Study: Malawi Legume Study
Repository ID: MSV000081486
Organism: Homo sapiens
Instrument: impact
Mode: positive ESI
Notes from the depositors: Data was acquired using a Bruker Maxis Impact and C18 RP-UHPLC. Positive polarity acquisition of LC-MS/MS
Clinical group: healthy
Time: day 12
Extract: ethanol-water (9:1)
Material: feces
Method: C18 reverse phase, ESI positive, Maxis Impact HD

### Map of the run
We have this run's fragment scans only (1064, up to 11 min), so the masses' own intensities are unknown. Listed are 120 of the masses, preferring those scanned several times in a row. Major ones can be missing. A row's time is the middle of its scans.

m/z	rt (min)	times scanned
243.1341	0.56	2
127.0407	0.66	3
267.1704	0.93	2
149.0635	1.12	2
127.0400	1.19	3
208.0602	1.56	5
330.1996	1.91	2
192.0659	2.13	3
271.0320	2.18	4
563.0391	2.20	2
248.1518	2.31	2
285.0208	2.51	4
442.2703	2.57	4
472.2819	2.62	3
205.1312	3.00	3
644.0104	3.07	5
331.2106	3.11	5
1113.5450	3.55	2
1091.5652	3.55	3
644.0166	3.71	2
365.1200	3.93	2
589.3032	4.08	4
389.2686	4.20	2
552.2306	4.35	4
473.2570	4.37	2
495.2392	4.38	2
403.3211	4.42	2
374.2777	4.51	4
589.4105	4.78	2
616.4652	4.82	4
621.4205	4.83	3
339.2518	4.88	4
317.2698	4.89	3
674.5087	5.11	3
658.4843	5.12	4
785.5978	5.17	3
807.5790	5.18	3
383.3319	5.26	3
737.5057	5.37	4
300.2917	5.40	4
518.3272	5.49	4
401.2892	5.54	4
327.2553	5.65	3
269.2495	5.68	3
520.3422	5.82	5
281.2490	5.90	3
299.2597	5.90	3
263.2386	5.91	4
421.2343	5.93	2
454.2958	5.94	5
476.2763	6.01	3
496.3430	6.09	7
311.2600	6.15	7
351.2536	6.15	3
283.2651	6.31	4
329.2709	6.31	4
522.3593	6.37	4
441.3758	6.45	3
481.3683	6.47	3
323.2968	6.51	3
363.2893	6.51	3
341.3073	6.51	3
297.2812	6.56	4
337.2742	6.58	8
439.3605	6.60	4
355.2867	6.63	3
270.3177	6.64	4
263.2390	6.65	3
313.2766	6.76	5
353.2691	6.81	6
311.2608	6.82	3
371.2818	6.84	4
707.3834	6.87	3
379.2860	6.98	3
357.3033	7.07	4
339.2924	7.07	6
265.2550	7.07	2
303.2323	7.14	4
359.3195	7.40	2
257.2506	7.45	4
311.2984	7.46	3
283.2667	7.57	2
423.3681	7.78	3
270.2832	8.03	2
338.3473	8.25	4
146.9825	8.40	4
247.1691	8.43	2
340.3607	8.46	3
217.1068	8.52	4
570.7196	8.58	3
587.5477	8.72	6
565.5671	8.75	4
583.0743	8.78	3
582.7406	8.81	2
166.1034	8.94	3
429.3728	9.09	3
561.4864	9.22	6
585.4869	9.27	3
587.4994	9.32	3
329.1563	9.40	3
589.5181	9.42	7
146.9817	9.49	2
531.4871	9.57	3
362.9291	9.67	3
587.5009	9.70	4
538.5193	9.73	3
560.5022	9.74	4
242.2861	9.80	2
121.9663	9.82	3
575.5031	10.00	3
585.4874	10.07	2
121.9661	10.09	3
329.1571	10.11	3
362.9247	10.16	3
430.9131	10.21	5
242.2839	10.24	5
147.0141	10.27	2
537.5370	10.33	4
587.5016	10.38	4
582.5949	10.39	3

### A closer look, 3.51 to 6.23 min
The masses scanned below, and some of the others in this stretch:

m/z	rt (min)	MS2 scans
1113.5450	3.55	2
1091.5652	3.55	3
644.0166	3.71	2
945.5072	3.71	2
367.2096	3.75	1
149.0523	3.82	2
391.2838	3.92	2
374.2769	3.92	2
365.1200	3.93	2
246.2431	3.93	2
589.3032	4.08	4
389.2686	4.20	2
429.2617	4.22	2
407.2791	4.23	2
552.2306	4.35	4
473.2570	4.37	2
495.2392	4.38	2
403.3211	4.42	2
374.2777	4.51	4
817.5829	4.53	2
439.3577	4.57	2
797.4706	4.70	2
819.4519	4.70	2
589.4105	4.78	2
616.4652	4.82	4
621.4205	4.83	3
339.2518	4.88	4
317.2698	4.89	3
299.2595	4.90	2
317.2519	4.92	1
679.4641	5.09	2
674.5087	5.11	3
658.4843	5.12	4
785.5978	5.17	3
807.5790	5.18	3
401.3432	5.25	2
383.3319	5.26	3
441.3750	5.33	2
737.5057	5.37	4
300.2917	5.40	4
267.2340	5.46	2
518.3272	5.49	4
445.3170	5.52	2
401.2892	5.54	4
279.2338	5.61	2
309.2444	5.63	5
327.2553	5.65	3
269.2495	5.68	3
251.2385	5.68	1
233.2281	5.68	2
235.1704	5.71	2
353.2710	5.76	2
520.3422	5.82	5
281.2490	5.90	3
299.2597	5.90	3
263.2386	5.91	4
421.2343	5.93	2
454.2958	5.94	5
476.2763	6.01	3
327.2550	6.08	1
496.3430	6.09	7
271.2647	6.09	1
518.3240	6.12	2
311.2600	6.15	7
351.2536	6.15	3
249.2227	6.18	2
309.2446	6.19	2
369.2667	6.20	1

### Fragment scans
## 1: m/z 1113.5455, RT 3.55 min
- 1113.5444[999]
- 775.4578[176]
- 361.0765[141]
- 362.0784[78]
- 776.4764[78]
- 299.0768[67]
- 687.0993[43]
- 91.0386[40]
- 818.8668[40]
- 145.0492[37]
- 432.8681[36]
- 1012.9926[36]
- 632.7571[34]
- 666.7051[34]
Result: Best ion formula, uncertain: C53H86NaO23+. A better scan would help confirm this.
Ranked candidates for C53H86O23 [M+Na]+: 9% Kudzusaponin SA3, CC1OC(OC2C(OC3C(OC4CCC5(C)C(CCC6(C)C5CC=C5C7CC(C)(C)C(O)C(OC8OCC(O)C(O)C8O)C7(C)CCC56C)C4(C)CO)OC(C(=O)O)C(O)C3O)OC(CO)C(O)C2O)C(O)C(O)C1O; 4% CC1OC(OC2C(OC3C(OC4CCC5(C)C(CCC6(C)C5CC=C5C7CC(C)(C)C(OC8OCC(O)C(O)C8O)C(O)C7(C)CCC56C)C4(C)CO)OC(C(=O)O)C(O)C3O)OC(CO)C(O)C2O)C(O)C(O)C1O; 3% CC1(C)CC2C3=CCC4C5(C)CCC(OC6OC(C(=O)O)C(O)C(O)C6OC6OC(CO)C(O)C(O)C6OC6OC(CO)C(O)C(O)C6O)C(C)(CO)C5CCC4(C)C3(C)CCC2(C)CC1OC1OCC(O)C(O)C1O; 3% Araliasaponin III, CC1(C)CCC2(C(=O)OC3OC(CO)C(O)C(O)C3O)C(O)CC3(C)C(=CCC4C5(C)CCC(OC6OCC(O)C(OC7OC(CO)C(O)C(OC8OC(CO)C(O)C(O)C8O)C7O)C6O)C(C)(C)C5CCC43C)C2C1; 81% not listed

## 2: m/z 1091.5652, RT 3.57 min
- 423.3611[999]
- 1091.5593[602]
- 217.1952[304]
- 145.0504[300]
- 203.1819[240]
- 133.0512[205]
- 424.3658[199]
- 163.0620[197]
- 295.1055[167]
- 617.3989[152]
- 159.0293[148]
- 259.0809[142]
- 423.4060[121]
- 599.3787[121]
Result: Best ion formula, uncertain: C53H87O23+. Class: Prenol lipids.
Ranked candidates for C53H86O23 [M+H]+: 9% CC1(C)CC2C3=CCC4C5(C)CCC(OC6OC(C(=O)O)C(O)C(O)C6OC6OC(CO)C(O)C(O)C6OC6OC(CO)C(O)C(O)C6O)C(C)(CO)C5CCC4(C)C3(C)CCC2(C)CC1OC1OCC(O)C(O)C1O; 6% CC1(C)CCC2(CO)C(O)CC3(C)C(=CCC4C5(C)CCC(OC6OC(C(=O)O)C(O)C(OC7OCC(O)C(O)C7OC7OC(CO)C(O)C(O)C7O)C6OC6OC(CO)C(O)C(O)C6O)C(C)(C)C5CCC43C)C2C1; 5% CC1(CO)CCC2(C(=O)OC3OC(CO)C(O)C(O)C3O)CCC3(C)C(=CCC4C5(C)CCC(OC6OCC(OC7OC(CO)C(O)C(O)C7O)C(O)C6OC6OC(CO)C(O)C(O)C6O)C(C)(C)C5CCC43C)C2C1; 5% CC1(C)CCC2(C(=O)OC3OC(COC4OC(CO)C(O)C(O)C4O)C(O)C(O)C3O)CCC3(C)C(=CCC4C5(C)CCC(OC6OCC(O)C(O)C6OC6OC(CO)C(O)C(O)C6O)C(C)(CO)C5CCC43C)C2C1; 75% not listed

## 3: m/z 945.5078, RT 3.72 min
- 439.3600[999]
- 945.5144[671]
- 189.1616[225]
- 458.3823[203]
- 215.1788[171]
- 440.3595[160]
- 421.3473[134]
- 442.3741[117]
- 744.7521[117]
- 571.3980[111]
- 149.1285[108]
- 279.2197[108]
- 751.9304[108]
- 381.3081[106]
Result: Best ion formula, uncertain: C47H77O19+.
Ranked candidates for C47H76O19 [M+H]+: 30% Kudzusaponin SA2, CC1(C)CC2C3=CCC4C5(C)CCC(OC6OC(C(=O)O)C(O)C(O)C6OC6OC(CO)C(O)C(O)C6O)C(C)(CO)C5CCC4(C)C3(C)CCC2(C)C(OC2OCC(O)C(O)C2O)C1O; 6% CC1(C)CC2C3=CCC4C5(C)CCC(OC6OC(C(=O)O)C(O)C(O)C6O)C(C)(CO)C5CCC4(C)C3(C)CCC2(C)C(OC2OCC(O)C(OC3OC(CO)C(O)C(O)C3O)C2O)C1O; 5% CC1(C)CC2C3=CCC4C5(C)CCC(OC6OC(C(=O)O)C(O)C(O)C6OC6OC(CO)C(O)C(O)C6O)C(C)(CO)C5CCC4(C)C3(C)CCC2(C)C(O)C1OC1OCC(O)C(O)C1O; 59% not listed

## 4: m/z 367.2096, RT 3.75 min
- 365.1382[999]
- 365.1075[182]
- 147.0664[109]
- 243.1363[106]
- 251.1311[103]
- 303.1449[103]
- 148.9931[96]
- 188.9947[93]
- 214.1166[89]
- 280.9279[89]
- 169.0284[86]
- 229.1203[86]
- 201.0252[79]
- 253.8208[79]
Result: Best ion formula, uncertain: C20H31O6+. This ion alone may not settle the call. Some main peaks are unassigned, so the spectrum may be mixed.

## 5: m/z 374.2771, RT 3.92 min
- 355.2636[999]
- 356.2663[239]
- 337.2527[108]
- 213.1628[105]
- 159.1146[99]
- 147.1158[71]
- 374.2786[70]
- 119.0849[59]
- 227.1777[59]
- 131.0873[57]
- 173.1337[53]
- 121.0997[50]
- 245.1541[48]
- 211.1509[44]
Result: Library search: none. Formula: undetermined.

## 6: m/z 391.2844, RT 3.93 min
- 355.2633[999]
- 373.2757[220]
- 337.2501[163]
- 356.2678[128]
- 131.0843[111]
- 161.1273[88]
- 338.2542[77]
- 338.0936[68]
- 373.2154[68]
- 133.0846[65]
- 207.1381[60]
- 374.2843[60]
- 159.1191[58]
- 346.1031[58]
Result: Ion C24H39O4+, likely [M+H]+ of C24H38O4; structure open. Class: Steroids and steroid derivatives.

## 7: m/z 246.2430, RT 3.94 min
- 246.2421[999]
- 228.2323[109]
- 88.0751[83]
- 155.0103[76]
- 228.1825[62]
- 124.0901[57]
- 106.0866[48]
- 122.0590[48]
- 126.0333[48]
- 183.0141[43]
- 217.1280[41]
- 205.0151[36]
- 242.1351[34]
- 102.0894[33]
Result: Best ion formula, uncertain: C14H32NO2+.

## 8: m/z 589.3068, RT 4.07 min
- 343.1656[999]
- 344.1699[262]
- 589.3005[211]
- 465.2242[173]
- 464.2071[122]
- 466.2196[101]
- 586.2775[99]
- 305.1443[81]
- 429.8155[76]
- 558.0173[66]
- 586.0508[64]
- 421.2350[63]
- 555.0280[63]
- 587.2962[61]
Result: Tentatively C=CC1=C(C)C(CC2=NC(=Cc3[nH]c(CC4NC(=O)C(C)=C4CC)c(C)c3CCC(=O)O)C(CCC(=O)O)=C2C)NC1=O (C33H40N4O6, [M+H]+).
Ranked candidates for C33H40N4O6 [M+H]+: 60% C=CC1=C(C)C(CC2=NC(=Cc3[nH]c(CC4NC(=O)C(C)=C4CC)c(C)c3CCC(=O)O)C(CCC(=O)O)=C2C)NC1=O; 40% not listed

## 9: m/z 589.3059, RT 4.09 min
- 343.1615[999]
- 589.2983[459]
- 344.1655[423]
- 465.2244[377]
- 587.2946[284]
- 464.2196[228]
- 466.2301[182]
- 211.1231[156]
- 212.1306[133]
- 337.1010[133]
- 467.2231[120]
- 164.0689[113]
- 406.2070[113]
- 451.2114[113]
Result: Tentatively C=CC1=C(C)C(CC2=NC(=Cc3[nH]c(CC4NC(=O)C(C)=C4CC)c(C)c3CCC(=O)O)C(CCC(=O)O)=C2C)NC1=O (C33H40N4O6, [M+H]+).
Ranked candidates for C33H40N4O6 [M+H]+: 68% C=CC1=C(C)C(CC2=NC(=Cc3[nH]c(CC4NC(=O)C(C)=C4CC)c(C)c3CCC(=O)O)C(CCC(=O)O)=C2C)NC1=O; 32% not listed

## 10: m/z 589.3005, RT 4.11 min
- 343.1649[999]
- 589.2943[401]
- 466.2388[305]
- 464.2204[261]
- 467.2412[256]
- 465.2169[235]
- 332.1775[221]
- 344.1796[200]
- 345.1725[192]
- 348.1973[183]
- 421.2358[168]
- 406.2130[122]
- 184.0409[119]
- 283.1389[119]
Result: Best ion formula, uncertain: C33H41N4O6+.
Ranked candidates for C33H40N4O6 [M+H]+: 39% C=CC1=C(C)C(CC2=NC(=Cc3[nH]c(CC4NC(=O)C(C)=C4CC)c(C)c3CCC(=O)O)C(CCC(=O)O)=C2C)NC1=O; 61% not listed

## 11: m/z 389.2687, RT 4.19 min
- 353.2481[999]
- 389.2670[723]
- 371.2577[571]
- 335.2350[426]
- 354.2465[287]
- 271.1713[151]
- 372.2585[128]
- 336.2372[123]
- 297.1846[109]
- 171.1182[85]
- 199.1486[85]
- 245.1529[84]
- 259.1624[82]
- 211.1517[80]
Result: Tentatively 7-Ketodeoxycholic acid, CC(CCC(=O)O)C1CCC2C3C(=O)CC4CC(O)CCC4(C)C3CC(O)C12C (C24H38O5, [M+H-H2O]+). Class: Steroids and steroid derivatives.
Ranked candidates: 68% 7-Ketodeoxycholic acid, CC(CCC(=O)O)C1CCC2C3C(=O)CC4CC(O)CCC4(C)C3CC(O)C12C as [M+H-H2O]+; 4% CC(CCC(=O)O)C1CCC2C3=CCC4CC(O)CCC4(C)C3=CC(O)C21C as [M+H]+; 28% not listed

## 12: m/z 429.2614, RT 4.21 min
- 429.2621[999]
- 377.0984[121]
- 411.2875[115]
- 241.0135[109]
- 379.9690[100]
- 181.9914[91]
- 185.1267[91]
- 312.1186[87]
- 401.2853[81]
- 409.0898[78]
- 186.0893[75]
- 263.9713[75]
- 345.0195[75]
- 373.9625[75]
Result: Best ion formula, uncertain: C24H38NaO5+. A better scan would help confirm this.

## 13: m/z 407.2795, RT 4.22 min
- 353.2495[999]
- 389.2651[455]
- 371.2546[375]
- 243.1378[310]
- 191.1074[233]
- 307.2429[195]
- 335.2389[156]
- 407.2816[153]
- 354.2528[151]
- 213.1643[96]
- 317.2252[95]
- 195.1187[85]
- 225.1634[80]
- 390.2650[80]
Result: Elutes with scan 11, and together they fit one molecule, C24H38O5, as [M+H-H2O]+ there and [M+H]+ here. So this ion is probably C24H39O5+.
Ranked candidates for C24H38O5 [M+H]+: 7% 3-alpha-7-beta-12-keto, CC(CCC(=O)O)C1CCC2C3C(O)CC4CC(O)CCC4(C)C3CC(=O)C12C; 3% 7-Ketodeoxycholic acid, CC(CCC(=O)O)C1CCC2C3C(=O)CC4CC(O)CCC4(C)C3CC(O)C12C; 90% not listed

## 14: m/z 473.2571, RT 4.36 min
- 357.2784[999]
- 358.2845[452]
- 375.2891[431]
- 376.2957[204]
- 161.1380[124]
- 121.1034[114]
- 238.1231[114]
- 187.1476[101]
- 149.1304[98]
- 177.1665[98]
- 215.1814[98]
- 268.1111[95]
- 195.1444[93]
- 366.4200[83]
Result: Ion C24H41O7S+, likely [M+H]+ of C24H40O7S; structure open. Some main peaks are unassigned, so the spectrum may be mixed.

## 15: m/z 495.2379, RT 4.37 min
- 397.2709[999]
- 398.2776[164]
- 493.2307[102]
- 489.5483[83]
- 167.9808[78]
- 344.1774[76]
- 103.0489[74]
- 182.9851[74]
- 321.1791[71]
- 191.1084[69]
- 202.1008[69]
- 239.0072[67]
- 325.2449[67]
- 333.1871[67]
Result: Appears at about the same time as scan 14, and the two masses fit one molecule, C24H40O7S, as [M+H]+ there and [M+Na]+ here. The ion is then C24H40NaO7S+.
Ranked candidates for C24H40O7S [M+Na]+: 18% CC(CCC(=O)O)C1CCC2C3CCC4CC(OS(=O)(=O)O)CCC4(C)C3CC(O)C12C; 4% Chenodeoxycholic acid sulfate, CC(CCC(=O)O)C1CCC2C3C(OS(=O)(=O)O)CC4CC(O)CCC4(C)C3CCC12C; 4% deoxycholic acid 12-sulfate, CC(CCC(=O)O)C1CCC2C3CCC4CC(O)CCC4(C)C3CC(OS(=O)(=O)O)C12C; 74% not listed

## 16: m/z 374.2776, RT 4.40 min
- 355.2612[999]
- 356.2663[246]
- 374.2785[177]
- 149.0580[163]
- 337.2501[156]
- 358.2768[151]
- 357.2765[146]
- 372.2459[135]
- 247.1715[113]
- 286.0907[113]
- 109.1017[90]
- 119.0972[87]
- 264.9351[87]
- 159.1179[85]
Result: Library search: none. Tentative formulas, best first: C22H36N3O2+, score 0.12.

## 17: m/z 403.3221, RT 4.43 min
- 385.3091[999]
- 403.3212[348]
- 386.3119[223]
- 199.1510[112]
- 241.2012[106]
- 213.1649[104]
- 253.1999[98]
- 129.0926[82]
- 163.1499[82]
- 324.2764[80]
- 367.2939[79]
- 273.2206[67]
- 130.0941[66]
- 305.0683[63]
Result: Best ion formula, uncertain: C26H43O3+.
Ranked candidates for C26H42O3 [M+H]+: 15% CC(=O)C12CCCCC1CC1C3CC(C)C4(O)CC(O)CCC4(C)C3CCC12C; 85% not listed

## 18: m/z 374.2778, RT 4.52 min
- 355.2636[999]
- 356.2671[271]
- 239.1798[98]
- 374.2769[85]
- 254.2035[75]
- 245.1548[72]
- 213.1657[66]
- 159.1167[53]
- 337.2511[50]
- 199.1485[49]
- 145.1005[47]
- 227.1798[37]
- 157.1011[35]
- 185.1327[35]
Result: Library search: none. Tentative formulas, best first: C22H36N3O2+, score 0.60. The first would be C22H35N3O2 as [M+H]+.

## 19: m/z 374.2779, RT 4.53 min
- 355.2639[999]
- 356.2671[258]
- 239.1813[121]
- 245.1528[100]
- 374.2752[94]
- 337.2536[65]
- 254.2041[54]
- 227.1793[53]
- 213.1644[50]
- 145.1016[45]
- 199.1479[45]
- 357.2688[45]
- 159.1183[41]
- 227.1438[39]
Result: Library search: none. Tentative formulas, best first: C22H36N3O2+, score 0.16.

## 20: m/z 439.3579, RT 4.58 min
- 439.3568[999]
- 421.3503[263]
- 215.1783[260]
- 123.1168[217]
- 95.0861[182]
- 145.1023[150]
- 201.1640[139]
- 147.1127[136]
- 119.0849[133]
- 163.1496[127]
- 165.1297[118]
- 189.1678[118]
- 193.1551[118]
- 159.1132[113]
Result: Ion formula C30H47O2+; adduct and structure open.

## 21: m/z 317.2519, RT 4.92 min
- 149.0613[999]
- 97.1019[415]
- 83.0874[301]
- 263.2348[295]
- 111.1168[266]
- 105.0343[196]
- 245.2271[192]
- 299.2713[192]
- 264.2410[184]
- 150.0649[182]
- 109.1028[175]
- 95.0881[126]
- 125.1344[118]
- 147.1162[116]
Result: Best ion formula, uncertain: C21H33O2+. This spectrum alone may not be enough to confirm it.

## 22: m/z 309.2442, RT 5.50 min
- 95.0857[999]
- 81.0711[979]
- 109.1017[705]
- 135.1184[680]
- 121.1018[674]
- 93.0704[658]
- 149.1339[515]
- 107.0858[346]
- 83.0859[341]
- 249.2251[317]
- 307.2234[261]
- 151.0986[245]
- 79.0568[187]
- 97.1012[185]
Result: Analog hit: Avocadene 2-acetate | C=CCCCCCCCCCCCC(O)CC(CO)OC(C)=O | [M+H-H2O]+ | delta -2.0157 | -H2. (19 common, 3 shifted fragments) That gives C19H33O3+. Treat the relationship as a lead only.

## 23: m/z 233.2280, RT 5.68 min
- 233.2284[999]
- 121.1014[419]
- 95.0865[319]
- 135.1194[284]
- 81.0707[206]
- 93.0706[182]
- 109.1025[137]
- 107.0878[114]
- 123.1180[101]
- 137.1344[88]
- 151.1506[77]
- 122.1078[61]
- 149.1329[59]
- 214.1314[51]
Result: Ion formula C17H29+; adduct and structure open.
Ranked candidates for C17H30O [M+H-H2O]+: 6% C=CCCCCCC(O)C=CC=CCCCCC (in silico); 5% C=CCCCCCC=CC=CC(O)CCCCC (in silico); 89% not listed

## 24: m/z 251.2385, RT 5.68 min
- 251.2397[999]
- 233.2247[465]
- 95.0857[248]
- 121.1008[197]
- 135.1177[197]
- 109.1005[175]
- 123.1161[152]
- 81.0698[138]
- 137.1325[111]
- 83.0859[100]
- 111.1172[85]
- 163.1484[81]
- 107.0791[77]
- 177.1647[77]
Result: Ion formula C17H31O+; adduct and structure open.

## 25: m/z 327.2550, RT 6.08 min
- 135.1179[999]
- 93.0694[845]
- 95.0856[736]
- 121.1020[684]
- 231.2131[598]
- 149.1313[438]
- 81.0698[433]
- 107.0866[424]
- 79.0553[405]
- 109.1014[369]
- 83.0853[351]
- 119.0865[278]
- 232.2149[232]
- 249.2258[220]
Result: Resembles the [M+H]+ spectrum of Avocadene 2-acetate (C=CCCCCCCCCCCCC(O)CC(CO)OC(C)=O, m/z 329.2686); the precursor differs by -H2. 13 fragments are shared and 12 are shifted. That gives C19H34O4 ([M+H]+). Treat the relationship as a lead only.

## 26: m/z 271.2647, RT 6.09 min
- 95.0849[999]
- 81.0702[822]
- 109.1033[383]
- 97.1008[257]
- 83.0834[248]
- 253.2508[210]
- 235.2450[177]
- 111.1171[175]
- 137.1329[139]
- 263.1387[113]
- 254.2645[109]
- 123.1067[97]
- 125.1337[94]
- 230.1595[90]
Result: Ion formula C17H35O2+; adduct and structure open.

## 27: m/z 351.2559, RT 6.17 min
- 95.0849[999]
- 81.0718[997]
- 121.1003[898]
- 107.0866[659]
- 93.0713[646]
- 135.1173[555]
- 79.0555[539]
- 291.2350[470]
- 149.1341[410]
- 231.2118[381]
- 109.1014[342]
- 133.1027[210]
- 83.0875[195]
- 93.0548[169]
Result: Ion formula C21H35O4+; adduct and structure open.

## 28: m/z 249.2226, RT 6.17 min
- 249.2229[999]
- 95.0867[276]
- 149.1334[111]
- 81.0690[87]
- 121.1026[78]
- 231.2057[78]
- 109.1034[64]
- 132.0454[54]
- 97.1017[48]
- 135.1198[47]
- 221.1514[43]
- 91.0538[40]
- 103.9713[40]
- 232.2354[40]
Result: Ion formula C17H29O+; adduct and structure open.

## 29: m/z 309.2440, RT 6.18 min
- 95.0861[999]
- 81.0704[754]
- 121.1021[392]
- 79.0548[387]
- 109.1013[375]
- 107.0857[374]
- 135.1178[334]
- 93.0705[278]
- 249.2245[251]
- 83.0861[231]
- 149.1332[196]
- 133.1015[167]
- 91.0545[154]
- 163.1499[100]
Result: Best ion formula, uncertain: C19H33O3+.

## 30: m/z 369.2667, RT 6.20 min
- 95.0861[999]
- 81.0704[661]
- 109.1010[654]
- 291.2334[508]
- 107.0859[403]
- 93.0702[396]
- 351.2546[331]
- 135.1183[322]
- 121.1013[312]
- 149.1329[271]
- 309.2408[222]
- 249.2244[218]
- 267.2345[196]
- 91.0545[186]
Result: Ion C21H37O5+, likely [M+H]+ of C21H36O5; structure open.
Ranked candidates for C21H36O5 [M+H]+: 14% 1,4r-diacetoxy-2r-hydroxy-n-heptadec-16-yne, C#CCCCCCCCCCCCC(CC(O)COC(C)=O)OC(C)=O; 86% not listed

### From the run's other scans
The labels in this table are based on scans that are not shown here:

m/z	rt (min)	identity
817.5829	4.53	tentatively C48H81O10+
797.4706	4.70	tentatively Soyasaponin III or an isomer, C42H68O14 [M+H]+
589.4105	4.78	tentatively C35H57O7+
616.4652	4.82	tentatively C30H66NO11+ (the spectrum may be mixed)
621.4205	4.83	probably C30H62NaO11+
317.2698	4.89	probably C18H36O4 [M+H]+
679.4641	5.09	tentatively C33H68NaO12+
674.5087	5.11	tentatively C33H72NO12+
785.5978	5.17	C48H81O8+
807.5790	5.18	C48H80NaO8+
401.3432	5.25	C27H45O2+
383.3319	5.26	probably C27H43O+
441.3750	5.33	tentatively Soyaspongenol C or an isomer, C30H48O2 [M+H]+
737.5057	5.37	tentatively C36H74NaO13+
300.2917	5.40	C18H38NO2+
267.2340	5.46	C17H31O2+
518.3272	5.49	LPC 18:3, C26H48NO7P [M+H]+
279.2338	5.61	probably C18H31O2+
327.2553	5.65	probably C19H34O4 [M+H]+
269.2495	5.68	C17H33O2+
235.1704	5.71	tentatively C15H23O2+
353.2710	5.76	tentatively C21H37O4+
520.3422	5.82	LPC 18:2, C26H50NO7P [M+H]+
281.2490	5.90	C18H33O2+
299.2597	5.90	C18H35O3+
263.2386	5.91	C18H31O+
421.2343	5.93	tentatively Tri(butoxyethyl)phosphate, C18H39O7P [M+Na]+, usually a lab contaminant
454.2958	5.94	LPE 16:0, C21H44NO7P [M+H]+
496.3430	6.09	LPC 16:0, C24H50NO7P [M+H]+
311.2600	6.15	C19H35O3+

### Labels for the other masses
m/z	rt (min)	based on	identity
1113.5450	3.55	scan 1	tentatively C53H86NaO23+
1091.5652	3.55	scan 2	tentatively C53H87O23+
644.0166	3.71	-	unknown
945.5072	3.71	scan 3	tentatively C47H77O19+
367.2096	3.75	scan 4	tentatively C20H31O6+ (the spectrum may be mixed)
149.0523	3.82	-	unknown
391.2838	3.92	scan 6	probably C24H38O4 [M+H]+
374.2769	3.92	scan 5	unknown
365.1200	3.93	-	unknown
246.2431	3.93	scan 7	tentatively C14H32NO2+
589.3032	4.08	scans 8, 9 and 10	tentatively C=CC1=C(C)C(CC2=NC(=Cc3[nH]c(CC4NC(=O)C(C)=C4CC)c(C)c3CCC(=O)O)C(CCC(=O)O)=C2C)NC1=O, C33H40N4O6 [M+H]+
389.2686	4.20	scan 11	tentatively 7-Ketodeoxycholic acid, C24H38O5 [M+H-H2O]+
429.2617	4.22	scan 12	tentatively C24H38NaO5+
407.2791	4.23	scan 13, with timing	probably [M+H]+ of the molecule that gives 389.2686 (tentatively 7-Ketodeoxycholic acid)
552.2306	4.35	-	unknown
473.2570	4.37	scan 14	probably C24H40O7S [M+H]+ (the spectrum may be mixed)
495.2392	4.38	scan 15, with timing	probably [M+Na]+ of the molecule that gives 473.2570 (C24H40O7S)
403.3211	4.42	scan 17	tentatively C26H43O3+
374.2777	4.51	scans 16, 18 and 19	unknown
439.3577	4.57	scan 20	probably C30H47O2+
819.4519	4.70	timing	probably [M+Na]+ of the molecule that gives 797.4706 (tentatively Soyasaponin III or an isomer)
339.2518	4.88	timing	probably [M+Na]+ of the molecule that gives 317.2698 (C18H36O4)
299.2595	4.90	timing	probably [M+H-H2O]+ of the molecule that gives 317.2698 (C18H36O4)
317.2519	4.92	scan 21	tentatively C21H33O2+
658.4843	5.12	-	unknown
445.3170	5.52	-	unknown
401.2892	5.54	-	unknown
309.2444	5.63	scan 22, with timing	probably [M+H-H2O]+ of the molecule that gives 327.2553 (C19H34O4)
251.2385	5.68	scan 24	C17H31O+
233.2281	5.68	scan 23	C17H29+
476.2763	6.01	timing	probably [M+Na]+ of the molecule that gives 454.2958 (LPE 16:0)
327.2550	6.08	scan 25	probably C19H34O4 [M+H]+
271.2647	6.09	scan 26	C17H35O2+
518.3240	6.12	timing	probably [M+Na]+ of the molecule that gives 496.3430 (LPC 16:0)
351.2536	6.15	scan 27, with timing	probably [M+H-H2O]+ of the molecule that gives 369.2667 (C21H36O5)
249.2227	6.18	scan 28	C17H29O+
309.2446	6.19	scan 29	tentatively C19H33O3+
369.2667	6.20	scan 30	probably C21H36O5 [M+H]+

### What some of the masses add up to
- At 4.20 min, 2 masses probably come from one molecule, tentatively 7-Ketodeoxycholic acid (C24H38O5): 389.2686 [M+H-H2O]+ and 407.2791 [M+H]+.
- At 4.37 min, 2 masses probably come from one molecule, C24H40O7S: 473.2570 [M+H]+ and 495.2392 [M+Na]+.
- At 4.70 min, 2 masses probably come from one molecule, tentatively Soyasaponin III or an isomer (C42H68O14): 797.4706 [M+H]+ and 819.4519 [M+Na]+.
- At 4.89 min, 3 masses probably come from one molecule, C18H36O4: 317.2698 [M+H]+, 339.2518 [M+Na]+ and 299.2595 [M+H-H2O]+.
- At 5.65 min, 2 masses probably come from one molecule, C19H34O4: 327.2553 [M+H]+ and 309.2444 [M+H-H2O]+.
- At 5.94 min, 2 masses probably come from one molecule, LPE 16:0 (C21H44NO7P): 454.2958 [M+H]+ and 476.2763 [M+Na]+.
- At 6.09 min, 2 masses probably come from one molecule, LPC 16:0 (C24H50NO7P): 496.3430 [M+H]+ and 518.3240 [M+Na]+.
- At 6.20 min, 2 masses probably come from one molecule, C21H36O5: 369.2667 [M+H]+ and 351.2536 [M+H-H2O]+.